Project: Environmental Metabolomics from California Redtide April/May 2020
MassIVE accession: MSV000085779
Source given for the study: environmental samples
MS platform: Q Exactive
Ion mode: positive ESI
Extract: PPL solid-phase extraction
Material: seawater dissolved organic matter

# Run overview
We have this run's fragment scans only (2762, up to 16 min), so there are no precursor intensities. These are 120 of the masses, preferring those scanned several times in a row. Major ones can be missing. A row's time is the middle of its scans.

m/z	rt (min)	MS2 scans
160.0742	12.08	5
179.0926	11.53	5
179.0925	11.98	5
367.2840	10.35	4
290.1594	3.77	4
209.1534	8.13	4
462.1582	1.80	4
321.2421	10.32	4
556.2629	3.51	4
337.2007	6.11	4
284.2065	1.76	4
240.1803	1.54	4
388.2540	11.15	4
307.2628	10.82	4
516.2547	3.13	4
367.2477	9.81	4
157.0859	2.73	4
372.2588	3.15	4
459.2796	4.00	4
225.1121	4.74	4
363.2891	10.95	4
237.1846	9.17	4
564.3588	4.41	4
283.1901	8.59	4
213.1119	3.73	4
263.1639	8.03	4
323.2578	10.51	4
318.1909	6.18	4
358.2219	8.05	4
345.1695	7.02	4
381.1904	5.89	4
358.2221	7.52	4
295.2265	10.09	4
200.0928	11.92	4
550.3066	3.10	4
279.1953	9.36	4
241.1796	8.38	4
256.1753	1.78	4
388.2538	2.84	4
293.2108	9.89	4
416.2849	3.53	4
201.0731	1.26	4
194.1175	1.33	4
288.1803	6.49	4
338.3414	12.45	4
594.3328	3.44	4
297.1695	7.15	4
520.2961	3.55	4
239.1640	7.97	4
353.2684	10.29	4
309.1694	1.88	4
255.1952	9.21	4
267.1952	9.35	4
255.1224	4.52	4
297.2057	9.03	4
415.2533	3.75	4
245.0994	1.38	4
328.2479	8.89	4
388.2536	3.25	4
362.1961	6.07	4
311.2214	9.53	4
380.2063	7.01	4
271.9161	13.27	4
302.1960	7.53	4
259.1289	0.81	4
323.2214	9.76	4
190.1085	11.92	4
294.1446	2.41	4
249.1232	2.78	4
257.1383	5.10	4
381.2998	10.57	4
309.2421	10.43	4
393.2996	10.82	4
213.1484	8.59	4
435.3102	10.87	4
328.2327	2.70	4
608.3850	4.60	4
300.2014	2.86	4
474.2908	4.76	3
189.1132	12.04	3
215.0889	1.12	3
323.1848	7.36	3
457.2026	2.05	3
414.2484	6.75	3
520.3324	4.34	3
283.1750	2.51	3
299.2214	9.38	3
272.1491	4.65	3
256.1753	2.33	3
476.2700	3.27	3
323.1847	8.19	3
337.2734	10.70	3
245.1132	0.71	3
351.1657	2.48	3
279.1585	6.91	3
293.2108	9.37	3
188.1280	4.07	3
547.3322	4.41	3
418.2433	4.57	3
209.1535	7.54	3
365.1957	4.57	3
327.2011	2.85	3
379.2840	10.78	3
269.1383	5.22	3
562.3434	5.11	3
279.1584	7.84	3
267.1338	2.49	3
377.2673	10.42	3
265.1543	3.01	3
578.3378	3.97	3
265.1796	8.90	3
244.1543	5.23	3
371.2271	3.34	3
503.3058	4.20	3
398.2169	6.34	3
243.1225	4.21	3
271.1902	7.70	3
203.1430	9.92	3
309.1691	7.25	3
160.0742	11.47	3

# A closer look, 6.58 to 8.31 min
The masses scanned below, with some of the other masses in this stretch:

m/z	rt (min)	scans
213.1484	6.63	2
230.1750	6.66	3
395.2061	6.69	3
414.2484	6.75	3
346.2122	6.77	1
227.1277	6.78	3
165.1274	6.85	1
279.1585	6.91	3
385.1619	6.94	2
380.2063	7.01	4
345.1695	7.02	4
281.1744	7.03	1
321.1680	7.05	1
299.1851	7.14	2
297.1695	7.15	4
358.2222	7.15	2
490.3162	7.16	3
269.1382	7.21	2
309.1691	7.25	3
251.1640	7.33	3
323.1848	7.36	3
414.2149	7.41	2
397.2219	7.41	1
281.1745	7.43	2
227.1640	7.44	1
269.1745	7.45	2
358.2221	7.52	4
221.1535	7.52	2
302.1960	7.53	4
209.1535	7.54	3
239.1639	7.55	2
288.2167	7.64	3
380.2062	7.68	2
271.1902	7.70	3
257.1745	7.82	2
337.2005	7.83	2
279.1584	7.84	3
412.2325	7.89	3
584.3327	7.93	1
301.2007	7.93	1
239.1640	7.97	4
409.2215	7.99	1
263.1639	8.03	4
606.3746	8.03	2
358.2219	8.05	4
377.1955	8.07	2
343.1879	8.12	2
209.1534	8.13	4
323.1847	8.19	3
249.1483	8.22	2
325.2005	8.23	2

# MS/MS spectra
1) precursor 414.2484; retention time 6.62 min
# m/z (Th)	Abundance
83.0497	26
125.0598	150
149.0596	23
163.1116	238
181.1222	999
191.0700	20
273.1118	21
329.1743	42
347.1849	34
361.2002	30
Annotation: Ion C21H36NO7+, likely [M+NH4]+ of C21H32O7; structure open. Confidence 0.76.
Peak assignments: 125.0598 C7H9O2+ | 163.1116 C11H15O+ | 181.1222 C11H17O2+ | 329.1743 C20H25O4+

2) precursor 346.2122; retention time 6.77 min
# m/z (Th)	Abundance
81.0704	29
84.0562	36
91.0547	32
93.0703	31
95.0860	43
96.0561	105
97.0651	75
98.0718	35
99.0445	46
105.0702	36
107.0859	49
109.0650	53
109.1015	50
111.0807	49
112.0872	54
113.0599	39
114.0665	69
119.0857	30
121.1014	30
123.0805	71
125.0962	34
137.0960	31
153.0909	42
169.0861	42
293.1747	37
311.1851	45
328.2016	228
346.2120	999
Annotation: Level 4: C19H27N3O3 | [M+H]+.
Peak assignments: 81.0704 C6H9+ | 84.0562 C3H6N3+ | 91.0547 C7H7+ | 93.0703 C7H9+ | 95.0860 C7H11+ | 96.0561 C4H6N3+ | 97.0651 C6H9O+ | 98.0718 C4H8N3+ | 99.0445 C5H7O2+ | 105.0702 C8H9+ | 107.0859 C8H11+ | 109.0650 C7H9O+ | 109.1015 C8H13+ | 111.0807 C7H11O+ | 112.0872 C5H10N3+ | 113.0599 C6H9O2+ | 114.0665 C4H8N3O+ | 119.0857 C9H11+ | 125.0962 C8H13O+ | 153.0909 C9H13O2+ | 169.0861 C9H13O3+ | 293.1747 C15H23N3O3+• | 328.2016 C19H26N3O2+ (H2O lost) | 346.2120 precursor

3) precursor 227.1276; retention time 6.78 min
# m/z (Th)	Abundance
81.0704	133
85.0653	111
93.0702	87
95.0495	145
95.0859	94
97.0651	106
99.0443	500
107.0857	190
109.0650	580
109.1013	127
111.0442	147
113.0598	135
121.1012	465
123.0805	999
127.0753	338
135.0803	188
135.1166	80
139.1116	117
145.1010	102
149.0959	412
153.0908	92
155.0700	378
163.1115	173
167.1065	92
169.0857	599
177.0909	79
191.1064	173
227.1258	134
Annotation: Ion C12H19O4+, likely [M+H]+ of C12H18O4; structure open. Confidence 0.83.
Peak assignments: 81.0704 C6H9+ | 85.0653 C5H9O+ | 93.0702 C7H9+ | 95.0495 C6H7O+ | 95.0859 C7H11+ | 97.0651 C6H9O+ | 99.0443 C5H7O2+ | 107.0857 C8H11+ | 109.0650 C7H9O+ | 109.1013 C8H13+ | 111.0442 C6H7O2+ | 113.0598 C6H9O2+ | 127.0753 C7H11O2+ | 139.1116 C9H15O+ (C3H4O3 lost) | 145.1010 C11H13+ | 153.0908 C9H13O2+ (C3H6O2 lost) | 155.0700 C8H11O3+ (C4H8O lost) | 163.1115 C11H15O+ (CH2O2 + H2O lost) | 167.1065 C10H15O2+ (C2H4O2 lost) | 169.0857 C9H13O3+ (C3H6O lost) | 177.0909 C11H13O2+ | 191.1064 C12H15O2+ (2 H2O lost) | 227.1258 precursor

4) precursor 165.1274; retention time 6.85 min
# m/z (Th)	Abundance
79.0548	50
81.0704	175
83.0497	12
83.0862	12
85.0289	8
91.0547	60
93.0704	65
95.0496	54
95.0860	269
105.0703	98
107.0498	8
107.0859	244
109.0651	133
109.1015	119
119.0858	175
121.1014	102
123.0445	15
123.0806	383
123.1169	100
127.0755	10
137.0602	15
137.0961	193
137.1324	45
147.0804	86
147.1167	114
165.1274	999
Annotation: The ion is C11H17O+. Confidence 1.00. Class: Organooxygen compounds.
Peak assignments: 79.0548 C6H7+ (C5H10O lost) | 81.0704 C6H9+ (C5H8O lost) | 91.0547 C7H7+ (C4H10O lost) | 93.0704 C7H9+ (C4H8O lost) | 95.0496 C6H7O+ (C5H10 lost) | 95.0860 C7H11+ (C4H6O lost) | 105.0703 C8H9+ (C3H8O lost) | 107.0859 C8H11+ (C3H6O lost) | 109.0651 C7H9O+ (C4H8 lost) | 109.1015 C8H13+ (C3H4O lost) | 119.0858 C9H11+ (C2H6O lost) | 123.1169 C9H15+ (C2H2O lost) | 137.1324 C10H17+ (CO lost) | 165.1274 precursor

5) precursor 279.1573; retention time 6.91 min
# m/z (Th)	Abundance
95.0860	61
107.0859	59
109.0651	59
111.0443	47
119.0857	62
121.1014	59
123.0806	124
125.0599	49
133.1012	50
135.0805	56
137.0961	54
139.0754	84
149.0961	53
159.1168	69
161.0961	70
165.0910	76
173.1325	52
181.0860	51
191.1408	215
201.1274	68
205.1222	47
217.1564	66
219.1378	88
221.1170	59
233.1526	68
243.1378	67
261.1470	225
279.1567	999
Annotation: Ion formula probably C14H24NaO4+. A better scan would help confirm this. Confidence 0.72.
Peak assignments: 95.0860 C7H11+ | 107.0859 C8H11+ | 109.0651 C7H9O+ | 111.0443 C6H7O2+ | 119.0857 C9H11+ | 125.0599 C7H9O2+ | 139.0754 C8H11O2+ | 159.1168 C12H15+ | 161.0961 C11H13O+ | 165.0910 C10H13O2+ | 173.1325 C13H17+ | 181.0860 C10H13O3+ | 191.1408 C11H20NaO+ (C3H4O3 lost) | 201.1274 C14H17O+ | 205.1222 C13H17O2+ | 217.1564 C13H22NaO+ (CH2O3 lost) | 219.1378 C14H19O2+ | 261.1470 C14H22NaO3+ (H2O lost) | 279.1567 precursor

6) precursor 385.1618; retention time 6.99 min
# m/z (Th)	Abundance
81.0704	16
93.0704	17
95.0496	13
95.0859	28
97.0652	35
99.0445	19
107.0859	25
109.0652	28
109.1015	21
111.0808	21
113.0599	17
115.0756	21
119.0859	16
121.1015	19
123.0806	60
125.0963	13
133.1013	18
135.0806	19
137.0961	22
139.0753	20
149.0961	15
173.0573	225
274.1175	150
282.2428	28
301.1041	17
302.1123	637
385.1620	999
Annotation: Ion formula probably C20H26NaO6+. Confidence 0.73.
Peak assignments: 95.0859 C7H11+ | 97.0652 C6H9O+ | 109.0652 C7H9O+ | 173.0573 C9H10NaO2+ | 274.1175 C14H19NaO4+• | 302.1123 C15H19NaO5+• | 385.1620 precursor

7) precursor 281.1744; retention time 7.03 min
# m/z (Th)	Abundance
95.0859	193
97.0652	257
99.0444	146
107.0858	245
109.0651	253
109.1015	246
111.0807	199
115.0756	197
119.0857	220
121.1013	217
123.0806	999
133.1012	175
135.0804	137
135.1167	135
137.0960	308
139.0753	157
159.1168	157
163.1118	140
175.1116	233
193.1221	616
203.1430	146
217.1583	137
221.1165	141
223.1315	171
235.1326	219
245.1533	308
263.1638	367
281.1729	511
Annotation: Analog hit: 1,7,7-Trimethyl-1,2,3,3a,5a,6,7,8-Octahydrocyclopenta[c]pentalene-4-Carboxylic Acid | CC1CCC2C(C(=O)O)=CC3CC(C)(C)CC132 | [M+H]+ | delta +46.0055 | +CH2O2. 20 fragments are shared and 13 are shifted. So [M+H]+ of C16H24O4. The formula is firmer than the structure.
Peak assignments: 95.0859 C7H11+ | 97.0652 C6H9O+ | 107.0858 C8H11+ | 109.1015 C8H13+ | 111.0807 C7H11O+ | 115.0756 C6H11O2+ | 119.0857 C9H11+ | 139.0753 C8H11O2+ | 159.1168 C12H15+ | 163.1118 C11H15O+ | 175.1116 C12H15O+ | 193.1221 C12H17O2+ (C4H8O2 lost) | 217.1583 C15H21O+ (CH2O2 + H2O lost) | 235.1326 C14H19O3+ (C2H6O lost) | 245.1533 C16H21O2+ (2 H2O lost) | 263.1638 C16H23O3+ (H2O lost) | 281.1729 precursor

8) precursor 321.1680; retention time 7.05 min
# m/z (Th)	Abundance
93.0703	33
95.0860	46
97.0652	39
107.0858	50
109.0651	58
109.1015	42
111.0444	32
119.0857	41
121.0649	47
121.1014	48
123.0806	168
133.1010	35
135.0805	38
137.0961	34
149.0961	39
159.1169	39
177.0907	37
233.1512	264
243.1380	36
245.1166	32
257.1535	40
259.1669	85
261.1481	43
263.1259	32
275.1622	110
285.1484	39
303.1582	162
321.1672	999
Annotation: Ion C16H26NaO5+, likely [M+Na]+ of C16H26O5; structure open. Confidence 0.93.
Peak assignments: 93.0703 C7H9+ | 95.0860 C7H11+ | 97.0652 C6H9O+ | 107.0858 C8H11+ | 109.0651 C7H9O+ | 109.1015 C8H13+ | 111.0444 C6H7O2+ | 119.0857 C9H11+ | 121.0649 C8H9O+ | 159.1169 C12H15+ | 177.0907 C11H13O2+ | 233.1512 C13H22NaO2+ (C3H4O3 lost) | 243.1380 C16H19O2+ | 259.1669 C15H24NaO2+ (CH2O3 lost) | 261.1481 C16H21O3+ | 263.1259 C13H20NaO4+ (C3H6O lost) | 275.1622 C15H24NaO3+ (CH2O2 lost) | 321.1672 precursor
Ranked candidates for C16H26O5 [M+Na]+: CC1CCC2(C)C(C)C(O)OC3OC4(C)CCC1C32OO4 (13%) | CC1CCC2C(C)C(O)OC3OC4(C)CCC1C32COO4 (7%) | CC1CCC2C(C)C(O)OC3OC4(C)CCCC1C32OO4 (3%) | none of these (77%)

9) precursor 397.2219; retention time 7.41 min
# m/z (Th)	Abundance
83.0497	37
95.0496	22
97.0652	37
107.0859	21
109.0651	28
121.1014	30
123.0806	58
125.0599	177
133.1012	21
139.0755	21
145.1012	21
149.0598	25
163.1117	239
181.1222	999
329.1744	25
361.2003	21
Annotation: Ion formula probably C21H33O7+. Confidence 0.77.
Peak assignments: 125.0599 C7H9O2+ | 163.1117 C11H15O+ | 181.1222 C11H17O2+

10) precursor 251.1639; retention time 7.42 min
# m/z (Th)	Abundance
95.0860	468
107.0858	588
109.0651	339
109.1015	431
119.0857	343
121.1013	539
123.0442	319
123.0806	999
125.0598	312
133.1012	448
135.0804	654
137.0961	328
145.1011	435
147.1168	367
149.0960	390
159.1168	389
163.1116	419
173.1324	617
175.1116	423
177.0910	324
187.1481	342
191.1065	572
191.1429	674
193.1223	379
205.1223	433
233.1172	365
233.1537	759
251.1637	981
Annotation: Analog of alpha-Cyperone (C=C(C)C1C=C2C(C)C(=O)CCC2(C)CC1); mass difference +31.9898, +O2. (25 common, 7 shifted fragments) Ion C15H23O3+, neutral C15H22O3. The formula is firmer than the structure.
Peak assignments: 95.0860 C7H11+ | 107.0858 C8H11+ | 109.0651 C7H9O+ | 109.1015 C8H13+ | 119.0857 C9H11+ | 123.0442 C7H7O2+ | 125.0598 C7H9O2+ | 145.1011 C11H13+ | 159.1168 C12H15+ (C3H8O3 lost) | 163.1116 C11H15O+ (C4H8O2 lost) | 173.1324 C13H17+ (C2H6O3 lost) | 177.0910 C11H13O2+ (C4H10O lost) | 191.1065 C12H15O2+ (C3H8O lost) | 191.1429 C13H19O+ (C2H4O2 lost) | 193.1223 C12H17O2+ (C3H6O lost) | 205.1223 C13H17O2+ (C2H6O lost) | 233.1537 C15H21O2+ (H2O lost) | 251.1637 precursor

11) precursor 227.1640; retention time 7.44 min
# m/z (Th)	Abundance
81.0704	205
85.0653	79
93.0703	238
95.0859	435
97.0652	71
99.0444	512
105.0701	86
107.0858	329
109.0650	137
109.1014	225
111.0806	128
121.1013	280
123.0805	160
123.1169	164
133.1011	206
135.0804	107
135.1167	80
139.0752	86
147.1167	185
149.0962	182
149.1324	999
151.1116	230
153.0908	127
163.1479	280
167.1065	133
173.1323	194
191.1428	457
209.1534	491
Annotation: The ion is C13H23O3+. Confidence 1.00.
Peak assignments: 81.0704 C6H9+ | 85.0653 C5H9O+ | 93.0703 C7H9+ | 95.0859 C7H11+ | 97.0652 C6H9O+ | 99.0444 C5H7O2+ | 105.0701 C8H9+ | 107.0858 C8H11+ | 109.0650 C7H9O+ | 109.1014 C8H13+ | 111.0806 C7H11O+ | 123.1169 C9H15+ | 139.0752 C8H11O2+ (C5H12O lost) | 149.1324 C11H17+ (C2H6O3 lost) | 151.1116 C10H15O+ (C3H8O2 lost) | 153.0908 C9H13O2+ (C4H10O lost) | 163.1479 C12H19+ (CH2O2 + H2O lost) | 167.1065 C10H15O2+ (C3H8O lost) | 173.1323 C13H17+ (3 H2O lost) | 191.1428 C13H19O+ (2 H2O lost) | 209.1534 C13H21O2+ (H2O lost)

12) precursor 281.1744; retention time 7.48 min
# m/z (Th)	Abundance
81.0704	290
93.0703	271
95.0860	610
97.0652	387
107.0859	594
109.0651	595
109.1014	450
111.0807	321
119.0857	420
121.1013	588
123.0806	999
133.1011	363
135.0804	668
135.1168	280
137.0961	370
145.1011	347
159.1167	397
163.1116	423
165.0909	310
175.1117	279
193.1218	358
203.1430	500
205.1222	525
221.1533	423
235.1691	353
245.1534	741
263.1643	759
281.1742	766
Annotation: Level 3: related to the [M+H-H2O]+ ion of 5-hydroxyculmorin, CC1(C)C(O)CCC2(C)C3C(O)CC2(C)C(O)C31, with +CO2 (+43.9898 Da). (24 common, 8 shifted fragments) Ion formula C16H25O4+. The scaffold is a hypothesis.
Peak assignments: 81.0704 C6H9+ | 93.0703 C7H9+ | 95.0860 C7H11+ | 97.0652 C6H9O+ | 107.0859 C8H11+ | 109.0651 C7H9O+ | 109.1014 C8H13+ | 111.0807 C7H11O+ | 119.0857 C9H11+ | 145.1011 C11H13+ | 159.1167 C12H15+ | 163.1116 C11H15O+ | 165.0909 C10H13O2+ | 193.1218 C12H17O2+ (C4H8O2 lost) | 205.1222 C13H17O2+ (C3H8O2 lost) | 221.1533 C14H21O2+ (C2H4O2 lost) | 235.1691 C15H23O2+ (CH2O2 lost) | 245.1534 C16H21O2+ (2 H2O lost) | 263.1643 C16H23O3+ (H2O lost) | 281.1742 precursor

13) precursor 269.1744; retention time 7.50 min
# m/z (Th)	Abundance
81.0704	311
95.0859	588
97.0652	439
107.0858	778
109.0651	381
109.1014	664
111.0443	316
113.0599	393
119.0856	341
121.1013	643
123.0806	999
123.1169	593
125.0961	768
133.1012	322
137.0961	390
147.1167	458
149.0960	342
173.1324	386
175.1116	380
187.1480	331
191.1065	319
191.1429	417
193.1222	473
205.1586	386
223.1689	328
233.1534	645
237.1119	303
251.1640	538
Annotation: Level 3: related to the [M+H-H2O]+ ion of artemisinin, CC1CCC2C(C)C(=O)OC3OC4(C)CCC1C32OO4, with +H4 (+4.0313 Da). 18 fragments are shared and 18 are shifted. That gives C15H25O4+. The link is tentative.
Peak assignments: 81.0704 C6H9+ | 95.0859 C7H11+ | 97.0652 C6H9O+ | 107.0858 C8H11+ | 109.0651 C7H9O+ | 109.1014 C8H13+ | 119.0856 C9H11+ | 123.1169 C9H15+ | 125.0961 C8H13O+ | 173.1324 C13H17+ | 187.1480 C14H19+ | 191.1065 C12H15O2+ | 191.1429 C13H19O+ (C2H6O3 lost) | 193.1222 C12H17O2+ (C3H8O2 lost) | 205.1586 C14H21O+ (CH2O2 + H2O lost) | 223.1689 C14H23O2+ (CH2O2 lost) | 233.1534 C15H21O2+ (2 H2O lost) | 251.1640 C15H23O3+ (H2O lost)

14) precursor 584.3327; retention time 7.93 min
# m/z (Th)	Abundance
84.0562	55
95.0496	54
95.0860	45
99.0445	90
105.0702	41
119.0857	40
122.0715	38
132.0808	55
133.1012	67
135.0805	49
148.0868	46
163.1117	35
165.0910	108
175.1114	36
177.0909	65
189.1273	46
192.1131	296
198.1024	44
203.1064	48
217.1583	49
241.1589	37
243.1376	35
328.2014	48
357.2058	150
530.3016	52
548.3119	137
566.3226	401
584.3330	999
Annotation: The ion is C32H46N3O7+. Confidence 0.93.
Peak assignments: 84.0562 C3H6N3+ | 95.0496 C6H7O+ | 95.0860 C7H11+ | 99.0445 C5H7O2+ | 105.0702 C8H9+ | 119.0857 C9H11+ | 122.0715 C6H8N3+ | 132.0808 C9H10N+ | 148.0868 C8H10N3+ | 163.1117 C11H15O+ | 165.0910 C10H13O2+ | 175.1114 C12H15O+ | 177.0909 C11H13O2+ | 189.1273 C13H17O+ | 192.1131 C10H14N3O+ | 198.1024 C12H12N3+ | 203.1064 C13H15O2+ | 217.1583 C15H21O+ | 241.1589 C17H21O+ | 243.1376 C16H19O2+ | 357.2058 C22H29O4+ | 530.3016 C32H40N3O4+ (3 H2O lost) | 548.3119 C32H42N3O5+ (2 H2O lost) | 566.3226 C32H44N3O6+ (H2O lost) | 584.3330 precursor
Ranked candidates for C32H45N3O7 [M+H]+: CCNC(CCC1=CCNC(N)=C1)COc1cc(C2CC(O)CC(CCc3ccc(O)c(OC)c3)O2)cc(OC)c1O (10%) | none of these (90%)

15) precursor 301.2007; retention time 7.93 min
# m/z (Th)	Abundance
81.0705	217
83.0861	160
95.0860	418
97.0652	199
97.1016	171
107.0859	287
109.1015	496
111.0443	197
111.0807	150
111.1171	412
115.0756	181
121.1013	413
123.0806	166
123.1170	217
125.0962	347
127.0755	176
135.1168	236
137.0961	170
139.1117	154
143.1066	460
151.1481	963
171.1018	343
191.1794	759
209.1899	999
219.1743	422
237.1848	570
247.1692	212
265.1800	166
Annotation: Ion C16H29O5+, likely [M+H]+ of C16H28O5; structure open. Confidence 0.88.
Peak assignments: 81.0705 C6H9+ | 83.0861 C6H11+ | 95.0860 C7H11+ | 97.0652 C6H9O+ | 97.1016 C7H13+ | 107.0859 C8H11+ | 109.1015 C8H13+ | 111.0443 C6H7O2+ | 111.0807 C7H11O+ | 111.1171 C8H15+ | 115.0756 C6H11O2+ | 123.1170 C9H15+ | 125.0962 C8H13O+ | 127.0755 C7H11O2+ | 139.1117 C9H15O+ | 143.1066 C8H15O2+ | 151.1481 C11H19+ | 171.1018 C9H15O3+ | 191.1794 C14H23+ | 209.1899 C14H25O+ (C2H4O4 lost) | 219.1743 C15H23O+ | 237.1848 C15H25O2+ (CH2O2 + H2O lost) | 247.1692 C16H23O2+ (3 H2O lost) | 265.1800 C16H25O3+ (2 H2O lost)

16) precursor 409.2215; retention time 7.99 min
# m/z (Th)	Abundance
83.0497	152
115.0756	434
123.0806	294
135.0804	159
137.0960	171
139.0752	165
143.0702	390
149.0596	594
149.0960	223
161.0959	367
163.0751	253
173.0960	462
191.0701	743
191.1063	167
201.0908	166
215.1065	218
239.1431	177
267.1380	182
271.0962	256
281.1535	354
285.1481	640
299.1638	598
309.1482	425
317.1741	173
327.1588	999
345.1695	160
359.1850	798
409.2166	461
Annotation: Ion C22H33O7+, likely [M+H]+ of C22H32O7; structure open. Confidence 0.88.
Peak assignments: 83.0497 C5H7O+ | 115.0756 C6H11O2+ | 139.0752 C8H11O2+ | 143.0702 C7H11O3+ | 149.0596 C9H9O2+ | 161.0959 C11H13O+ | 163.0751 C10H11O2+ | 173.0960 C12H13O+ | 191.0701 C11H11O3+ | 191.1063 C12H15O2+ | 201.0908 C13H13O2+ | 215.1065 C14H15O2+ | 281.1535 C19H21O2+ | 299.1638 C19H23O3+ | 309.1482 C20H21O3+ | 327.1588 C20H23O4+ | 345.1695 C20H25O5+ | 359.1850 C21H27O5+

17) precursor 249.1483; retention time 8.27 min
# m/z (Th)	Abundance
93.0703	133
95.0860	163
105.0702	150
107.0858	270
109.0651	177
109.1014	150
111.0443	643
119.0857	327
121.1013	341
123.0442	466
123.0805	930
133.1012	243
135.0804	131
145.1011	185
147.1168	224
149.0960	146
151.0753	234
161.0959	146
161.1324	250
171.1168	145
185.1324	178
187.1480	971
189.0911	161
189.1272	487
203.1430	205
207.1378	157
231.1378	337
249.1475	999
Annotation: The ion is C15H21O3+. Confidence 1.00.
Peak assignments: 93.0703 C7H9+ | 95.0860 C7H11+ | 105.0702 C8H9+ | 107.0858 C8H11+ | 109.0651 C7H9O+ | 109.1014 C8H13+ | 111.0443 C6H7O2+ | 119.0857 C9H11+ | 123.0442 C7H7O2+ | 145.1011 C11H13+ | 151.0753 C9H11O2+ (C6H10O lost) | 161.0959 C11H13O+ (C4H8O2 lost) | 161.1324 C12H17+ (C3H4O3 lost) | 171.1168 C13H15+ (C2H6O3 lost) | 185.1324 C14H17+ (CH2O2 + H2O lost) | 187.1480 C14H19+ (CH2O3 lost) | 189.0911 C12H13O2+ (C3H8O lost) | 189.1272 C13H17O+ (C2H4O2 lost) | 203.1430 C14H19O+ (CH2O2 lost) | 207.1378 C13H19O2+ (C2H2O lost) | 231.1378 C15H19O2+ (H2O lost) | 249.1475 precursor

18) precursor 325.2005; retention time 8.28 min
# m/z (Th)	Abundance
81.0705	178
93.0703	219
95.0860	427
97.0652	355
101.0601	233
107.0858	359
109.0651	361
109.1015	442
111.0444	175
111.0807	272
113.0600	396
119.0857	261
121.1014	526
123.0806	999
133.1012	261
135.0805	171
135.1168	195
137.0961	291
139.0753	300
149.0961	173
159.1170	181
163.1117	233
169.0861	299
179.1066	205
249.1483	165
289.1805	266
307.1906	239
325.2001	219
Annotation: Ion formula probably C18H29O5+. Confidence 0.76.
Peak assignments: 81.0705 C6H9+ | 93.0703 C7H9+ | 95.0860 C7H11+ | 97.0652 C6H9O+ | 101.0601 C5H9O2+ | 107.0858 C8H11+ | 109.0651 C7H9O+ | 109.1015 C8H13+ | 111.0444 C6H7O2+ | 111.0807 C7H11O+ | 113.0600 C6H9O2+ | 119.0857 C9H11+ | 139.0753 C8H11O2+ | 159.1170 C12H15+ | 163.1117 C11H15O+ | 169.0861 C9H13O3+ | 179.1066 C11H15O2+ | 249.1483 C15H21O3+ (C3H8O2 lost) | 289.1805 C18H25O3+ (2 H2O lost) | 307.1906 C18H27O4+ (H2O lost) | 325.2001 precursor

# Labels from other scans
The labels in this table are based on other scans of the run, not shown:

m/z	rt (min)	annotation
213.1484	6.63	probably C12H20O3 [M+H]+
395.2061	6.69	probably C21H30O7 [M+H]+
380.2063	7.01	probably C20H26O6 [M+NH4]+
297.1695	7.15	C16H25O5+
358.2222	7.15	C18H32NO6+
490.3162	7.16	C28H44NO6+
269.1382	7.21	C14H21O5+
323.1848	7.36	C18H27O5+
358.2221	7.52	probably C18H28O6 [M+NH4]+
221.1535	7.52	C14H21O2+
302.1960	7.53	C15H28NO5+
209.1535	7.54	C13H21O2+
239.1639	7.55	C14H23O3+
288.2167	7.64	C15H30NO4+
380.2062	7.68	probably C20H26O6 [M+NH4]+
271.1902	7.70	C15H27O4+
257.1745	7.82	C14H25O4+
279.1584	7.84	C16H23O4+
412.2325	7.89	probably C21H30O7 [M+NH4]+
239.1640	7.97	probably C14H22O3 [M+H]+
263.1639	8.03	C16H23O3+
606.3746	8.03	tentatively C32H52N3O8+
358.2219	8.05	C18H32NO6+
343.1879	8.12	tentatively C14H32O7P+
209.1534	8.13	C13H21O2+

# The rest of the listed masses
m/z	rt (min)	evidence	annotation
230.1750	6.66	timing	probably [M+NH4]+ of the molecule that gives 213.1484 (C12H20O3)
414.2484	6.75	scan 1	probably C21H32O7 [M+NH4]+
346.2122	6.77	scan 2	probably C19H27N3O3 [M+H]+
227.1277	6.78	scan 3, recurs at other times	probably C12H18O4 [M+H]+ (perhaps background, or a peak's tail)
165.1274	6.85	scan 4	C11H17O+
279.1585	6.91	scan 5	tentatively C14H24NaO4+
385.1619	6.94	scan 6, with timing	probably [M+Na]+ of the molecule that gives 380.2063 (C20H26O6)
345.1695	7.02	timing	probably [M+H-H2O]+ of the molecule that gives 380.2063 (C20H26O6)
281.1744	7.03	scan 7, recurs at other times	probably C16H24O4 [M+H]+ (perhaps background, or a peak's tail)
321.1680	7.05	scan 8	probably C16H26O5 [M+Na]+
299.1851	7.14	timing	probably [M+H]+ of the molecule that gives 321.1680 (C16H26O5)
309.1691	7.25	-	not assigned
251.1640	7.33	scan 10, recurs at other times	C15H23O3+ (perhaps background, or a peak's tail)
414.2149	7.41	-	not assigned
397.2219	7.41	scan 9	tentatively C21H33O7+
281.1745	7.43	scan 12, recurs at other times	C16H25O4+ (perhaps background, or a peak's tail)
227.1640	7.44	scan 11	C13H23O3+
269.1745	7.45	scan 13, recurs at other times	C15H25O4+ (perhaps background, or a peak's tail)
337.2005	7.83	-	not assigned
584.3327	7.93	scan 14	C32H46N3O7+
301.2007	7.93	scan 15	probably C16H28O5 [M+H]+
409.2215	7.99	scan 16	probably C22H32O7 [M+H]+
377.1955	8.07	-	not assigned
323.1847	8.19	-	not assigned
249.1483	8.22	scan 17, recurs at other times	C15H21O3+ (perhaps background, or a peak's tail)
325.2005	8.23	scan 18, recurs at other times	tentatively C18H29O5+ (perhaps background, or a peak's tail)

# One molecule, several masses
- At 6.63 min, 2 masses probably come from one molecule, C12H20O3: 213.1484 [M+H]+ and 230.1750 [M+NH4]+.
- At 7.01 min, 3 masses probably come from one molecule, C20H26O6: 380.2063 [M+NH4]+, 385.1619 [M+Na]+ and 345.1695 [M+H-H2O]+.
- At 7.05 min, 2 masses probably come from one molecule, C16H26O5: 321.1680 [M+Na]+ and 299.1851 [M+H]+.